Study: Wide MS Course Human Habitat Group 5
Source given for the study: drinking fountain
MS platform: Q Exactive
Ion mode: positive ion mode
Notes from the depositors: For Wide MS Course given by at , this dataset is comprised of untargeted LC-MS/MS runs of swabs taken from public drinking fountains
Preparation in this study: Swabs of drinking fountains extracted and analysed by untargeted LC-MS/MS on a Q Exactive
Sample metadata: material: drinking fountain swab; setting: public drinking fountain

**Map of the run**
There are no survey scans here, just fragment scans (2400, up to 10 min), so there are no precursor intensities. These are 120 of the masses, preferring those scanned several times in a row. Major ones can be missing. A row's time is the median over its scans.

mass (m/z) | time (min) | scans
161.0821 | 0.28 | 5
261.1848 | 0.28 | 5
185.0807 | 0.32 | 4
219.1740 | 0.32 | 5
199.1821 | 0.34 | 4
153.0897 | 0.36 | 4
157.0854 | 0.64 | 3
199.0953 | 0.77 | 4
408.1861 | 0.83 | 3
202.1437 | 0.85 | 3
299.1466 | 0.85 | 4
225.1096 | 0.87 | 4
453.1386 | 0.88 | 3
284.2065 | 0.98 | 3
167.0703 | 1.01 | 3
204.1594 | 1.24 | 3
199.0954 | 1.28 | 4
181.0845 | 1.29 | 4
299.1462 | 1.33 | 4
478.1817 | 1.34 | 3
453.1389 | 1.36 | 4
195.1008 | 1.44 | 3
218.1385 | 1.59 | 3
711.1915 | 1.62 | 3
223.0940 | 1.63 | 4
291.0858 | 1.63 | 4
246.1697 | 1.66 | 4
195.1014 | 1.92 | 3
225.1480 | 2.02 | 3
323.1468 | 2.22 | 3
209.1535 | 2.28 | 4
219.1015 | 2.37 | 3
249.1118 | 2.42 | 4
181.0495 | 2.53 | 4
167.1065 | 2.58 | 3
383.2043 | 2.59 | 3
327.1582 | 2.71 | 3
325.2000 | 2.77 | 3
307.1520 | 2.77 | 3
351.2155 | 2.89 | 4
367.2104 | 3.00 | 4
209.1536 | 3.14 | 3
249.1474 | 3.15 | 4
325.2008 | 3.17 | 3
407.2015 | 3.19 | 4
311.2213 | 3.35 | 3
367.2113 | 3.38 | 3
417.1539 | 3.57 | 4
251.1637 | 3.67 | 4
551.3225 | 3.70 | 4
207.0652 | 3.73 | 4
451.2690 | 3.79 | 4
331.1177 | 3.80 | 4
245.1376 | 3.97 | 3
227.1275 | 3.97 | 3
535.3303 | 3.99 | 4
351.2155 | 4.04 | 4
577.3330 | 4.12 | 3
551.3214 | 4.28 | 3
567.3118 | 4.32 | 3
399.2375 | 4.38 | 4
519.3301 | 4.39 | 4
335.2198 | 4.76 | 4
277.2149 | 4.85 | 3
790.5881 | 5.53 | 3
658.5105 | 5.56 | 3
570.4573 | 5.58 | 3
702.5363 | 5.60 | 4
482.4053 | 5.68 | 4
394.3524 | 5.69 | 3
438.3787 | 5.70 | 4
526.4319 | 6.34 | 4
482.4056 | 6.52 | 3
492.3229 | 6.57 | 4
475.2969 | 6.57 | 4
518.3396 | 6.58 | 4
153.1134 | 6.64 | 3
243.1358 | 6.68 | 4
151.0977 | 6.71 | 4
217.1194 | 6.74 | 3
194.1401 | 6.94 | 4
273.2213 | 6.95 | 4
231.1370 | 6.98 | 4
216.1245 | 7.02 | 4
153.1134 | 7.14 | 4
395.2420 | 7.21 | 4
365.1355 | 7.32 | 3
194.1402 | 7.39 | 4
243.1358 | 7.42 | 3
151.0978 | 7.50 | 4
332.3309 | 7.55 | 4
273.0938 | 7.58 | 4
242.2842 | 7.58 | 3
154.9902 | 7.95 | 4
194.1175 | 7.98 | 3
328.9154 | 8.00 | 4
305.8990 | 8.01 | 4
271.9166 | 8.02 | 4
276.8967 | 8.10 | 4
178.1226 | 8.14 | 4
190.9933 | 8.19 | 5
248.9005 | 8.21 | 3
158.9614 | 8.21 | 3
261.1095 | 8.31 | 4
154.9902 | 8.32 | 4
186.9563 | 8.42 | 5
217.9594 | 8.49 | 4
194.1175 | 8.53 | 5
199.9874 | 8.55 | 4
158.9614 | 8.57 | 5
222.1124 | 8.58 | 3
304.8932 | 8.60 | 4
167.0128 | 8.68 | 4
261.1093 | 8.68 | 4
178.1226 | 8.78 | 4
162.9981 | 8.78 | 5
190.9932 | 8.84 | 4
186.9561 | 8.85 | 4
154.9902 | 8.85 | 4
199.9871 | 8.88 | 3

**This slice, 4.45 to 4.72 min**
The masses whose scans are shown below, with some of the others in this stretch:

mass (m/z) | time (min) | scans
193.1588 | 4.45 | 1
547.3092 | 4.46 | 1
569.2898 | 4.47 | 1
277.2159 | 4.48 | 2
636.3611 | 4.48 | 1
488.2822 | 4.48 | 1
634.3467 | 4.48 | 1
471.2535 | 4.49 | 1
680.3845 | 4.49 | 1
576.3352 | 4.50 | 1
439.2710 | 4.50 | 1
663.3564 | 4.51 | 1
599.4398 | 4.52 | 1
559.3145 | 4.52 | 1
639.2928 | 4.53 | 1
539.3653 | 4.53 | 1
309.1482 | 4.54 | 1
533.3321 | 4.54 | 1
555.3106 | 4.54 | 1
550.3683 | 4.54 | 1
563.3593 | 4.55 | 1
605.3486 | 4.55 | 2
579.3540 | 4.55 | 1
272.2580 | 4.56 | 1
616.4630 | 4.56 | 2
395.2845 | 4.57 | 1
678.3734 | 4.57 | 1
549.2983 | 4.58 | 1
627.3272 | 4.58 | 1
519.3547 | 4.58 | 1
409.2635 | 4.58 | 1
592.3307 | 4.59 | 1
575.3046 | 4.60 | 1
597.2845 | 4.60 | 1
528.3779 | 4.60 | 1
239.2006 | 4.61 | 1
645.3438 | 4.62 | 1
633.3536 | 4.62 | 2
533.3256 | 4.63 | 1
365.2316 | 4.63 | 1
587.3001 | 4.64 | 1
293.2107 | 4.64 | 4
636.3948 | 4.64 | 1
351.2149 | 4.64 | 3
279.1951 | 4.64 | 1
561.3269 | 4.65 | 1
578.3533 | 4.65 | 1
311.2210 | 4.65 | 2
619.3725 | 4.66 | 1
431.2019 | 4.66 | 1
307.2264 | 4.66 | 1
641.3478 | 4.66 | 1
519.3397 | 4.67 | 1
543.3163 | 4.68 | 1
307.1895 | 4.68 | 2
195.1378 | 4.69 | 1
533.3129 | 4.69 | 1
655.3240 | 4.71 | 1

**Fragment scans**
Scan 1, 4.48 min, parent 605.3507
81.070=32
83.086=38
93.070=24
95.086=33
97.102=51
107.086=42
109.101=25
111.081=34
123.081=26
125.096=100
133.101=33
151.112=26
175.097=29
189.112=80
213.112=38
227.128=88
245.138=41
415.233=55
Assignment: Ion C30H53O12+, likely [M+H]+ of C30H52O12; structure open. (p = 0.81).
Annotated peaks:
415.233 C21H35O8+ loss of C9H18O4
245.138 C12H21O5+
227.128 C12H19O4+
213.112 C11H17O4+
189.112 C9H17O4+
175.097 C8H15O4+
151.112 C10H15O+
133.101 C10H13+
111.081 C7H11O+
109.101 C8H13+
107.086 C8H11+
97.102 C7H13+
95.086 C7H11+
93.070 C7H9+
83.086 C6H11+
81.070 C6H9+

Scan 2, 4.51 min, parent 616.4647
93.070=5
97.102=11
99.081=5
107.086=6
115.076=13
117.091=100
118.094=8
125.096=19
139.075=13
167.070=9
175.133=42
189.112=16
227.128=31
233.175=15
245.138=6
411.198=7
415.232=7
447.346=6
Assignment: By mass alone: 117.091 C6H13O2+, 115.076 C6H11O2+, 107.086 C8H11+, 99.081 C6H11O+, 97.102 C7H13+, 93.070 C7H9+.

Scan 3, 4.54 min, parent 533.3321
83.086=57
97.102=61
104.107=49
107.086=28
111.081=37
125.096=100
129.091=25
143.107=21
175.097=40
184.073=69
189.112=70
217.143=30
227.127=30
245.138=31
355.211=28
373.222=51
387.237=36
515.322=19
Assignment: Mass differences fit H2O to 515.322. By mass alone: 143.107 C8H15O2+, 129.091 C7H13O2+, 111.081 C7H11O+, 107.086 C8H11+, 104.107 C5H14NO+, 97.102 C7H13+, 83.086 C6H11+. Often a marker: 104.107 (choline); isomers are possible.

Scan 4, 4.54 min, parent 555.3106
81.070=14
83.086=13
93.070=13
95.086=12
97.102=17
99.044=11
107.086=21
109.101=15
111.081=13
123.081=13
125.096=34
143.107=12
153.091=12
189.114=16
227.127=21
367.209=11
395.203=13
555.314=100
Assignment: Ion formula probably C27H48NaO10+.
Annotated peaks:
555.314 C27H48NaO10+ precursor
395.203 C19H32NaO7+ loss of C8H16O3
367.209 C18H32NaO6+ loss of C9H16O4
227.127 C12H19O4+
153.091 C9H13O2+
143.107 C8H15O2+
111.081 C7H11O+
109.101 C8H13+
107.086 C8H11+
99.044 C5H7O2+
97.102 C7H13+
95.086 C7H11+
93.070 C7H9+
83.086 C6H11+
81.070 C6H9+

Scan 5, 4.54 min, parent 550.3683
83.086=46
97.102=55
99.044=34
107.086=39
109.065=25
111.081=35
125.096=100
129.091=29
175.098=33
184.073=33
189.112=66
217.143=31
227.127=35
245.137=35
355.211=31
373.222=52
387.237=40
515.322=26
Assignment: By mass alone: 129.091 C7H13O2+, 111.081 C7H11O+, 109.065 C7H9O+, 107.086 C8H11+, 99.044 C5H7O2+, 97.102 C7H13+, 83.086 C6H11+.

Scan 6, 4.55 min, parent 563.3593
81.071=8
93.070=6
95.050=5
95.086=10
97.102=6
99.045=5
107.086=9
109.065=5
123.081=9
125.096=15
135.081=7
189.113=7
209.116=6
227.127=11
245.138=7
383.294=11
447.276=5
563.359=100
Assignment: Candidate ion formulas, none certain: C32H51O8+, score 0.58; C33H47N4O4+, score 0.29. If C32H51O8+: assigned product ions: 447.276 C26H39O6+, 383.294 C26H39O2+, 245.138 C12H21O5+, 227.127 C12H19O4+, 189.113 C9H17O4+, 109.065 C7H9O+, 107.086 C8H11+, 99.045 C5H7O2+, 97.102 C7H13+, 95.086 C7H11+, 95.050 C6H7O+, 93.070 C7H9+, 81.071 C6H9+.

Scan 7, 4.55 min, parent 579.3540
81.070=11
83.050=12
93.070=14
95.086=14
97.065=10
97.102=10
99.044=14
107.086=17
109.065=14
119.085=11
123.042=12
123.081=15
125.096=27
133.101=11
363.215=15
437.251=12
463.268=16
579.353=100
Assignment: By mass alone: 133.101 C10H13+, 119.085 C9H11+, 109.065 C7H9O+, 107.086 C8H11+, 99.044 C5H7O2+, 97.102 C7H13+, 97.065 C6H9O+, 95.086 C7H11+, 93.070 C7H9+, 83.050 C5H7O+, 81.070 C6H9+.

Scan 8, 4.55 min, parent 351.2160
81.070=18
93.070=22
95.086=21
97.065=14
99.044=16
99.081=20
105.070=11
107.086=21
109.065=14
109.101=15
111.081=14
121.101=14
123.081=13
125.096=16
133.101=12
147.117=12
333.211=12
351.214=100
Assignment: Ion formula probably C18H32NaO5+. (p = 0.58).
Annotated peaks:
351.214 C18H32NaO5+ precursor
147.117 C11H15+
133.101 C10H13+
111.081 C7H11O+
109.101 C8H13+
109.065 C7H9O+
107.086 C8H11+
105.070 C8H9+
99.081 C6H11O+
99.044 C5H7O2+
97.065 C6H9O+
95.086 C7H11+
93.070 C7H9+
81.070 C6H9+

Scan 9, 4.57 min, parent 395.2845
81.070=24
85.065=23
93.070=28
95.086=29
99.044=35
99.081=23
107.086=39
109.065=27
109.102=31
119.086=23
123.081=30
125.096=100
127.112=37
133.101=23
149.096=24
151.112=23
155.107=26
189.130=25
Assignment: By mass alone: 155.107 C9H15O2+, 151.112 C10H15O+, 133.101 C10H13+, 127.112 C8H15O+, 119.086 C9H11+, 109.102 C8H13+, 109.065 C7H9O+, 107.086 C8H11+, 99.081 C6H11O+, 99.044 C5H7O2+, 95.086 C7H11+, 93.070 C7H9+, 85.065 C5H9O+, 81.070 C6H9+.

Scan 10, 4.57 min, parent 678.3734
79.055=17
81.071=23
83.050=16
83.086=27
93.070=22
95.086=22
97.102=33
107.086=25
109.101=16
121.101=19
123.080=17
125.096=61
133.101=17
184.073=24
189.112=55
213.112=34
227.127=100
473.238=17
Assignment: By mass alone: 133.101 C10H13+, 109.101 C8H13+, 107.086 C8H11+, 97.102 C7H13+, 95.086 C7H11+, 93.070 C7H9+, 83.086 C6H11+, 83.050 C5H7O+, 81.071 C6H9+, 79.055 C6H7+.

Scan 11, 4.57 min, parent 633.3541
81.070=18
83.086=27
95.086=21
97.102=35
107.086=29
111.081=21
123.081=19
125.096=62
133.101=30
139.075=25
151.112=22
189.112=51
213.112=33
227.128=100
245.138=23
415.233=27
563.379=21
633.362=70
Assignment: By mass alone: 151.112 C10H15O+, 133.101 C10H13+, 111.081 C7H11O+, 107.086 C8H11+, 97.102 C7H13+, 95.086 C7H11+, 83.086 C6H11+, 81.070 C6H9+.

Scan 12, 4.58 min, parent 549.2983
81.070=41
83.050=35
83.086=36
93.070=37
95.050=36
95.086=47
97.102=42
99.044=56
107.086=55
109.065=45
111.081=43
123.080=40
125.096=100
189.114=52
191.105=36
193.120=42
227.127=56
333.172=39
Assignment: By mass alone: 111.081 C7H11O+, 109.065 C7H9O+, 107.086 C8H11+, 99.044 C5H7O2+, 97.102 C7H13+, 95.086 C7H11+, 95.050 C6H7O+, 93.070 C7H9+, 83.086 C6H11+, 83.050 C5H7O+, 81.070 C6H9+.

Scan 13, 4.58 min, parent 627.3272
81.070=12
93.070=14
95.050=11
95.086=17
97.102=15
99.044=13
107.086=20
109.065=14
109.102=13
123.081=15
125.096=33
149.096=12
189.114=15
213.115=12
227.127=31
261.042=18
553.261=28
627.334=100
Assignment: By mass alone: 109.102 C8H13+, 109.065 C7H9O+, 107.086 C8H11+, 99.044 C5H7O2+, 97.102 C7H13+, 95.086 C7H11+, 95.050 C6H7O+, 93.070 C7H9+, 81.070 C6H9+.

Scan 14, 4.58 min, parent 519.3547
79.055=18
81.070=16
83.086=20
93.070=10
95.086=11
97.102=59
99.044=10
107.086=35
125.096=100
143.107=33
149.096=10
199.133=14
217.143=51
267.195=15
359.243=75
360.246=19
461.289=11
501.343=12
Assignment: Ion formula probably C27H51O9+.
Annotated peaks:
501.343 C27H49O8+ loss of H2O
359.243 C19H35O6+ loss of C8H16O3
267.195 C16H27O3+
217.143 C11H21O4+
199.133 C11H19O3+
143.107 C8H15O2+
107.086 C8H11+
99.044 C5H7O2+
97.102 C7H13+
95.086 C7H11+
93.070 C7H9+
83.086 C6H11+
81.070 C6H9+
79.055 C6H7+

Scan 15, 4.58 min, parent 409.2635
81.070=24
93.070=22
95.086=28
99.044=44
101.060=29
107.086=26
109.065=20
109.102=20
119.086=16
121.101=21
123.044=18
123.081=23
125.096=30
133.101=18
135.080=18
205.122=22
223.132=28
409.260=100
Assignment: Candidate ion formulas, none certain: C21H37N4O2S+, score 0.08. By mass alone: 133.101 C10H13+, 123.044 C7H7O2+, 119.086 C9H11+, 109.102 C8H13+, 109.065 C7H9O+, 107.086 C8H11+, 101.060 C5H9O2+, 99.044 C5H7O2+, 95.086 C7H11+, 93.070 C7H9+, 81.070 C6H9+.

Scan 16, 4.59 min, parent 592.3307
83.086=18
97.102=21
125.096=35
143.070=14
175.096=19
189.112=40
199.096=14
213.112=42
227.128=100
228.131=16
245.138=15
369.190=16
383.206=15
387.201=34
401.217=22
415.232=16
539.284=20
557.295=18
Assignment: Ion formula probably C28H50NO12+.
Annotated peaks:
557.295 C28H45O11+ loss of H2O + NH3
539.284 C28H43O10+ loss of 2 H2O + NH3
415.232 C21H35O8+ loss of C7H15NO4
401.217 C20H33O8+ loss of C8H17NO4
387.201 C19H31O8+
383.206 C20H31O7+
369.190 C19H29O7+
245.138 C12H21O5+
227.128 C12H19O4+
213.112 C11H17O4+
199.096 C10H15O4+
189.112 C9H17O4+
175.096 C8H15O4+
143.070 C7H11O3+
97.102 C7H13+
83.086 C6H11+

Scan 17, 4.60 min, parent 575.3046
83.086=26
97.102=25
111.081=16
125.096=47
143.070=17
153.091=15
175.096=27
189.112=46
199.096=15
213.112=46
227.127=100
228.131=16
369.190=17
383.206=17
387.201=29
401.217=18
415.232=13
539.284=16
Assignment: Ion formula probably C28H47O12+.
Annotated peaks:
539.284 C28H43O10+ loss of 2 H2O
415.232 C21H35O8+ loss of C7H12O4
401.217 C20H33O8+ loss of C8H14O4
387.201 C19H31O8+ loss of C9H16O4
383.206 C20H31O7+ loss of C8H16O5
369.190 C19H29O7+
227.127 C12H19O4+
213.112 C11H17O4+
199.096 C10H15O4+
189.112 C9H17O4+
175.096 C8H15O4+
153.091 C9H13O2+
143.070 C7H11O3+
111.081 C7H11O+
97.102 C7H13+
83.086 C6H11+

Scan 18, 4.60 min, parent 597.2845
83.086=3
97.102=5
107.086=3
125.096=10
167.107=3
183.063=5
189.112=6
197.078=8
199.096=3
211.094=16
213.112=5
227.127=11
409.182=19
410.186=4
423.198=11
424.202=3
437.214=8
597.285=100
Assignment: By mass alone: 107.086 C8H11+, 97.102 C7H13+, 83.086 C6H11+.

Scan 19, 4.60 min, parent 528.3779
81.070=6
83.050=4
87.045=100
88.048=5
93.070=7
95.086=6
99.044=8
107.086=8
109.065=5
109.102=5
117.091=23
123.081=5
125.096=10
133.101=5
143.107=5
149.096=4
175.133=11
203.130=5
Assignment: Candidate ion formulas, none certain: C31H50N3O4+, score 0.09. By mass alone: 133.101 C10H13+, 117.091 C6H13O2+, 109.102 C8H13+, 107.086 C8H11+, 99.044 C5H7O2+, 95.086 C7H11+, 93.070 C7H9+, 87.045 C4H7O2+, 81.070 C6H9+.

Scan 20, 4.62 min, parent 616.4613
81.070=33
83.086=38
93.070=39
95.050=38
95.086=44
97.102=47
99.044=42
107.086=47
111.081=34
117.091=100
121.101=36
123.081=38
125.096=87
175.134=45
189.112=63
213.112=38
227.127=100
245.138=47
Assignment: Ion formula probably C30H66NO11+. A better scan would help confirm this. (p = 0.83).
Annotated peaks:
245.138 C12H21O5+
227.127 C12H19O4+
213.112 C11H17O4+
189.112 C9H17O4+
117.091 C6H13O2+
111.081 C7H11O+
107.086 C8H11+
99.044 C5H7O2+
97.102 C7H13+
95.086 C7H11+
95.050 C6H7O+
93.070 C7H9+
83.086 C6H11+
81.070 C6H9+

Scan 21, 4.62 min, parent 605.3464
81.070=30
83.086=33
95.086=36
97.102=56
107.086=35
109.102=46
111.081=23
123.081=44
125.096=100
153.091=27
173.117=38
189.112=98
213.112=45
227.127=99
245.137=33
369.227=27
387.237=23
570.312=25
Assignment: Candidate ion formulas, none certain: C37H49O7+, score 0.73. If right, neutral C37H48O7, [M+H]+. If C37H49O7+: fragments: 387.237 C20H35O7+, 369.227 C20H33O6+, 245.137 C12H21O5+, 227.127 C12H19O4+, 213.112 C11H17O4+, 189.112 C9H17O4+, 173.117 C9H17O3+, 153.091 C9H13O2+, 111.081 C7H11O+, 109.102 C8H13+, 107.086 C8H11+, 97.102 C7H13+, 95.086 C7H11+, 83.086 C6H11+, 81.070 C6H9+.

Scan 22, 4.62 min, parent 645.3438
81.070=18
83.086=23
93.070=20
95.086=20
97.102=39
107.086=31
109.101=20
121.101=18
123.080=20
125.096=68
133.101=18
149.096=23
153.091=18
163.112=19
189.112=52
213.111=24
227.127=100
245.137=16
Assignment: Candidate ion formulas, none certain: C27H53N2O15+, score 0.13. By mass alone: 133.101 C10H13+, 109.101 C8H13+, 107.086 C8H11+, 97.102 C7H13+, 95.086 C7H11+, 93.070 C7H9+, 83.086 C6H11+, 81.070 C6H9+.

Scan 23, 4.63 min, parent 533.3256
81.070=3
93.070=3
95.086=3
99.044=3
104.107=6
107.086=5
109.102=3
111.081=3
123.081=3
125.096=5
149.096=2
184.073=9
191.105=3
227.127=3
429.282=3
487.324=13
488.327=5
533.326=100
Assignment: By mass alone: 111.081 C7H11O+, 109.102 C8H13+, 107.086 C8H11+, 104.107 C5H14NO+, 99.044 C5H7O2+, 95.086 C7H11+, 93.070 C7H9+, 81.070 C6H9+. Often a marker: 104.107 (choline); isomers are possible.

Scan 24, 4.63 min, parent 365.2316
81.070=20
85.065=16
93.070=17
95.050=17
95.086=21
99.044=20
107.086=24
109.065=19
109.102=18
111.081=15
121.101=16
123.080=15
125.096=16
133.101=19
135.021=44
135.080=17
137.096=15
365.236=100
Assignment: By mass alone: 137.096 C9H13O+, 133.101 C10H13+, 111.081 C7H11O+, 109.102 C8H13+, 109.065 C7H9O+, 107.086 C8H11+, 99.044 C5H7O2+, 95.086 C7H11+, 95.050 C6H7O+, 93.070 C7H9+, 85.065 C5H9O+, 81.070 C6H9+.

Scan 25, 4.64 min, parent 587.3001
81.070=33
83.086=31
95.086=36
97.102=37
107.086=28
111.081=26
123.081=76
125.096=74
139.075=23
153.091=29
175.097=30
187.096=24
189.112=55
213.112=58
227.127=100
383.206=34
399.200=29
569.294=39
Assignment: Candidate ion formulas, none certain: C29H48O10P+, score 0.11; C31H48NaO7S+, score 0.10. By mass alone: 111.081 C7H11O+, 107.086 C8H11+, 97.102 C7H13+, 95.086 C7H11+, 83.086 C6H11+, 81.070 C6H9+.

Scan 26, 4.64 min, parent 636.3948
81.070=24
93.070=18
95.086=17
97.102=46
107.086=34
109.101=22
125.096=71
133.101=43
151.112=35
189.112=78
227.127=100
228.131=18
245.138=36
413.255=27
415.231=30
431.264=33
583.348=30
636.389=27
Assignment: Ion formula probably C31H58NO12+.
Annotated peaks:
636.389 C31H58NO12+ precursor
583.348 C31H51O10+ loss of 2 H2O + NH3
431.264 C22H39O8+
415.231 C21H35O8+
413.255 C22H37O7+
245.138 C12H21O5+
227.127 C12H19O4+
189.112 C9H17O4+
151.112 C10H15O+
133.101 C10H13+
109.101 C8H13+
107.086 C8H11+
97.102 C7H13+
95.086 C7H11+
93.070 C7H9+
81.070 C6H9+

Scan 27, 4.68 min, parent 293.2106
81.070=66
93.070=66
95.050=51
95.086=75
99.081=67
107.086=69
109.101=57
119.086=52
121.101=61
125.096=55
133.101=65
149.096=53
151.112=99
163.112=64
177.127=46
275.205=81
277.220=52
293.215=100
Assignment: By mass alone: 151.112 C10H15O+, 133.101 C10H13+, 119.086 C9H11+, 109.101 C8H13+, 107.086 C8H11+, 99.081 C6H11O+, 95.086 C7H11+, 95.050 C6H7O+, 93.070 C7H9+, 81.070 C6H9+.

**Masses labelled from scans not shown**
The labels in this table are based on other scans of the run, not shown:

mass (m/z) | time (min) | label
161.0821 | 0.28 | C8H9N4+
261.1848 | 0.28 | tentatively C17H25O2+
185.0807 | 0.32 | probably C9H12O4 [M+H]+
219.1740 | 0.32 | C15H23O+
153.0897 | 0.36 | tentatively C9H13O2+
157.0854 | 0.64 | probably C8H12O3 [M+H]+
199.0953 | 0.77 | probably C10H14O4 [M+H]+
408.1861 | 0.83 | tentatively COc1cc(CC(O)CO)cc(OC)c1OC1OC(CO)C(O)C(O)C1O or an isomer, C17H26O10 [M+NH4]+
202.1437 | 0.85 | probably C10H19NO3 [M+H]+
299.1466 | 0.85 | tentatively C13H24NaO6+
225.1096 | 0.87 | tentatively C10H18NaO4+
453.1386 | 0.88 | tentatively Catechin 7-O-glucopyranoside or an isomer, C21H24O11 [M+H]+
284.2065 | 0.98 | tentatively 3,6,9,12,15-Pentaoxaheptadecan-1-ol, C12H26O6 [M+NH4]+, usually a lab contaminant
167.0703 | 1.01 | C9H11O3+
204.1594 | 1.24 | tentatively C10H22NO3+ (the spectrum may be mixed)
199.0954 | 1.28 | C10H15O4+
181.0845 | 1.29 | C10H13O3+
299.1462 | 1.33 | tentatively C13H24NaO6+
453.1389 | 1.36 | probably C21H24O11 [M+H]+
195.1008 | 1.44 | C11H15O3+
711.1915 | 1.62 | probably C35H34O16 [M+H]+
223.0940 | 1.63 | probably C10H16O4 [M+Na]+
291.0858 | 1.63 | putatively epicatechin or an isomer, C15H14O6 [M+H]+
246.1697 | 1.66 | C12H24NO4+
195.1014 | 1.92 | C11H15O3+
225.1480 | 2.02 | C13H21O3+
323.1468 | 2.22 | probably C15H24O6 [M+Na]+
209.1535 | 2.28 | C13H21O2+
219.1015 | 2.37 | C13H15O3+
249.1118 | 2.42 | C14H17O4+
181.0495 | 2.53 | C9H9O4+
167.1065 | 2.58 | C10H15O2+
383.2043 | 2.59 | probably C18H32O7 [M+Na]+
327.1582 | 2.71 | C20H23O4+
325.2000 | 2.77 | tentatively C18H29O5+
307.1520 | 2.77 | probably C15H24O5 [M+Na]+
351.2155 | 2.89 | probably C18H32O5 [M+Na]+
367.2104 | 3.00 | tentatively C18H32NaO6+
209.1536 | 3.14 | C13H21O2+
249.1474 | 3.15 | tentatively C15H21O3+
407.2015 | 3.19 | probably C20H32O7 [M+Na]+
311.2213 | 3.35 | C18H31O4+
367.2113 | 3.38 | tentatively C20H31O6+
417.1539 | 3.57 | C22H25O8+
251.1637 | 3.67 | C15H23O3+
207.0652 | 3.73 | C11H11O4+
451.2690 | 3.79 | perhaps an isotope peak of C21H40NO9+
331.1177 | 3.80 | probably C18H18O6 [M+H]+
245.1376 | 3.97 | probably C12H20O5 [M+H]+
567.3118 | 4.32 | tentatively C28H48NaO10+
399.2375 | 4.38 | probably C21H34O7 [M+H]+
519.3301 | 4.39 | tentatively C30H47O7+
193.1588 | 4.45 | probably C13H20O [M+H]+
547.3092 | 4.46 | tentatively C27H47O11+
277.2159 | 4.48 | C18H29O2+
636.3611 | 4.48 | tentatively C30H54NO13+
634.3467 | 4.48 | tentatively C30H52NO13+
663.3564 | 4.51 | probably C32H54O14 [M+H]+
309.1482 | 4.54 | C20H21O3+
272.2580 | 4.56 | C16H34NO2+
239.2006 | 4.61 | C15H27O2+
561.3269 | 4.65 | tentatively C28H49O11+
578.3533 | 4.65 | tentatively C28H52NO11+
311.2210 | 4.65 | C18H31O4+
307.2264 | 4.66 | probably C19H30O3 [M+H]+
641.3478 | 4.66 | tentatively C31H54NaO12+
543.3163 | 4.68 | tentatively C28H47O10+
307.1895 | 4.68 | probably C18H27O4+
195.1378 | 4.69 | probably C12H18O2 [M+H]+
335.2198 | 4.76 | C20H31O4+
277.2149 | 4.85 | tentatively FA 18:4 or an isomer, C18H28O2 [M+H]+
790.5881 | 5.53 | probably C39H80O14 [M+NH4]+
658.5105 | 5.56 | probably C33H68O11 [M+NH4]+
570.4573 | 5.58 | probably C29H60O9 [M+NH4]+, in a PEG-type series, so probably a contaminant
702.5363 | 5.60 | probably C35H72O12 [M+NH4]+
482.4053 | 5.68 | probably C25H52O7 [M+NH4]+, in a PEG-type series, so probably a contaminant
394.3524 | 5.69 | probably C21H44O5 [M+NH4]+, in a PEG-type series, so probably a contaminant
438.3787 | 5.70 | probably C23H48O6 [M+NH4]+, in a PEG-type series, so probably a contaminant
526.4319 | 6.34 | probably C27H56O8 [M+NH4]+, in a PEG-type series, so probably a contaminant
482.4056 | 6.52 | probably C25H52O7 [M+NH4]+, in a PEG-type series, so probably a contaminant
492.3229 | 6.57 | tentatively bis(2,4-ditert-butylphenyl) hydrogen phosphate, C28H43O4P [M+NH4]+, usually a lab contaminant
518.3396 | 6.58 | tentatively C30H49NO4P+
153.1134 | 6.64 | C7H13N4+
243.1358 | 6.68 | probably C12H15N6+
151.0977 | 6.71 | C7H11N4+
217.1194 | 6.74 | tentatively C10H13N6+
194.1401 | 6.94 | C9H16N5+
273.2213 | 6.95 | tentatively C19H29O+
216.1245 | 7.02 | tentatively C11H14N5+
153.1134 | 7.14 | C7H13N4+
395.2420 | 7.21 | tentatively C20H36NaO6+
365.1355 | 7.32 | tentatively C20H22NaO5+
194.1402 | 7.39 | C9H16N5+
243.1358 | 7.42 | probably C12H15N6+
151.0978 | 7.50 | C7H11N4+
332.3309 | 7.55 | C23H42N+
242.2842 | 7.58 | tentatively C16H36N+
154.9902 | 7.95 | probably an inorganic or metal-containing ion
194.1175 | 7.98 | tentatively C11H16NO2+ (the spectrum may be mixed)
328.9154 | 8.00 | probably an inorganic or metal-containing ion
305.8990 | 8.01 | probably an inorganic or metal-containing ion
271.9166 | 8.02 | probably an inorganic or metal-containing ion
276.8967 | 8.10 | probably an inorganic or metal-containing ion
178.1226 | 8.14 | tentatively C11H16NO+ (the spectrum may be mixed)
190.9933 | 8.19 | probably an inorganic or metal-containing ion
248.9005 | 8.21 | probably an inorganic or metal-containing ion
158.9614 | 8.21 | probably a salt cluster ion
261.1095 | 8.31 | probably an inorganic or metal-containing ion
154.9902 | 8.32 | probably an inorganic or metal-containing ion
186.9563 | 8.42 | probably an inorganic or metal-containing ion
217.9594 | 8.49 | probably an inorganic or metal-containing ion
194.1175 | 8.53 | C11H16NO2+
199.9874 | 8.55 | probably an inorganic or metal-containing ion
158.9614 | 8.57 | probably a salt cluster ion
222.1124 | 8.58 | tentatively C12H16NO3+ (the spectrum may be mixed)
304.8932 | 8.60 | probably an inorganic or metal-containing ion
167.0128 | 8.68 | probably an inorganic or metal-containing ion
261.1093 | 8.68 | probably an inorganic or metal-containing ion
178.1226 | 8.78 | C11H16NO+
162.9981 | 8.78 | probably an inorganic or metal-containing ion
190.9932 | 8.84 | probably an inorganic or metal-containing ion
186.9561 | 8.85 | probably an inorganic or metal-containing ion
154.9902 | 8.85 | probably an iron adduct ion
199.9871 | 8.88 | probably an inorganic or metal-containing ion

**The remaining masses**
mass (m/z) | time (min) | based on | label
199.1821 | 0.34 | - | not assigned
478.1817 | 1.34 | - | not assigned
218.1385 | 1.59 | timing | probably [M+NH4]+ of the molecule that gives 223.0940 (C10H16O4)
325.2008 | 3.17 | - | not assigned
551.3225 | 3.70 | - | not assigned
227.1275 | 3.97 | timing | probably [M+H-H2O]+ of the molecule that gives 245.1376 (C12H20O5)
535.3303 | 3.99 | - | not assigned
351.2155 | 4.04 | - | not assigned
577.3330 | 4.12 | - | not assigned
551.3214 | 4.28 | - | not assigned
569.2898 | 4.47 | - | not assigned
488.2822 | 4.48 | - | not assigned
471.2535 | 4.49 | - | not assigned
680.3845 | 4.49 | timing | probably [M+NH4]+ of the molecule that gives 663.3564 (C32H54O14)
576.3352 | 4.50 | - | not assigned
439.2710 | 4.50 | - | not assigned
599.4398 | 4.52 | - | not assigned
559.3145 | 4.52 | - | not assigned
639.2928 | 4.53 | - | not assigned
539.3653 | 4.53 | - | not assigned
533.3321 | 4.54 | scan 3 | not assigned
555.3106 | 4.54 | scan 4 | tentatively C27H48NaO10+
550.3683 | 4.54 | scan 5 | not assigned
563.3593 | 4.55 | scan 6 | not assigned
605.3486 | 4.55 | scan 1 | probably C30H52O12 [M+H]+
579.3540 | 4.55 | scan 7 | not assigned
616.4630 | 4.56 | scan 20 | tentatively C30H66NO11+
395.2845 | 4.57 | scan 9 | not assigned
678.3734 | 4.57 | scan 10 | not assigned
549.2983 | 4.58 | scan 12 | not assigned
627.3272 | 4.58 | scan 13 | not assigned
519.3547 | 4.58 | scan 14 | tentatively C27H51O9+
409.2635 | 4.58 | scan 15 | not assigned
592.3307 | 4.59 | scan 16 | tentatively C28H50NO12+
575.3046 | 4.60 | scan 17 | tentatively C28H47O12+
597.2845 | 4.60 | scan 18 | not assigned
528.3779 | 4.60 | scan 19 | not assigned
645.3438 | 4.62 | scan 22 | not assigned
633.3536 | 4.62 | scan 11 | not assigned
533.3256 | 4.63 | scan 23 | not assigned
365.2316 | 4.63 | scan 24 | not assigned
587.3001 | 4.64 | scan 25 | not assigned
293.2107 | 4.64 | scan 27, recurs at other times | not assigned (perhaps background, or a peak's tail)
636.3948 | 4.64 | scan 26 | tentatively C31H58NO12+
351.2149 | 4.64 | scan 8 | tentatively C18H32NaO5+
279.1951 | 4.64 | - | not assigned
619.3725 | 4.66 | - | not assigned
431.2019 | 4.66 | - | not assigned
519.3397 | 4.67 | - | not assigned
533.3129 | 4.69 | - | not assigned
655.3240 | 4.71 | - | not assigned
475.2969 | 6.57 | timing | probably [M+H]+ of the molecule that gives 492.3229 (C28H43O4P), usually a lab contaminant
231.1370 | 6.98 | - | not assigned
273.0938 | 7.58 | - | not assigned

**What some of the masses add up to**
- At 1.63 min, 2 masses probably come from one molecule, C10H16O4: 223.0940 [M+Na]+ and 218.1385 [M+NH4]+.
- At 3.97 min, 2 masses probably come from one molecule, C12H20O5: 245.1376 [M+H]+ and 227.1275 [M+H-H2O]+.
- At 4.51 min, 2 masses probably come from one molecule, C32H54O14: 663.3564 [M+H]+ and 680.3845 [M+NH4]+.
- At 6.57 min, 2 masses probably come from one molecule, tentatively bis(2,4-ditert-butylphenyl) hydrogen phosphate (C28H43O4P), usually a lab contaminant: 492.3229 [M+NH4]+ and 475.2969 [M+H]+.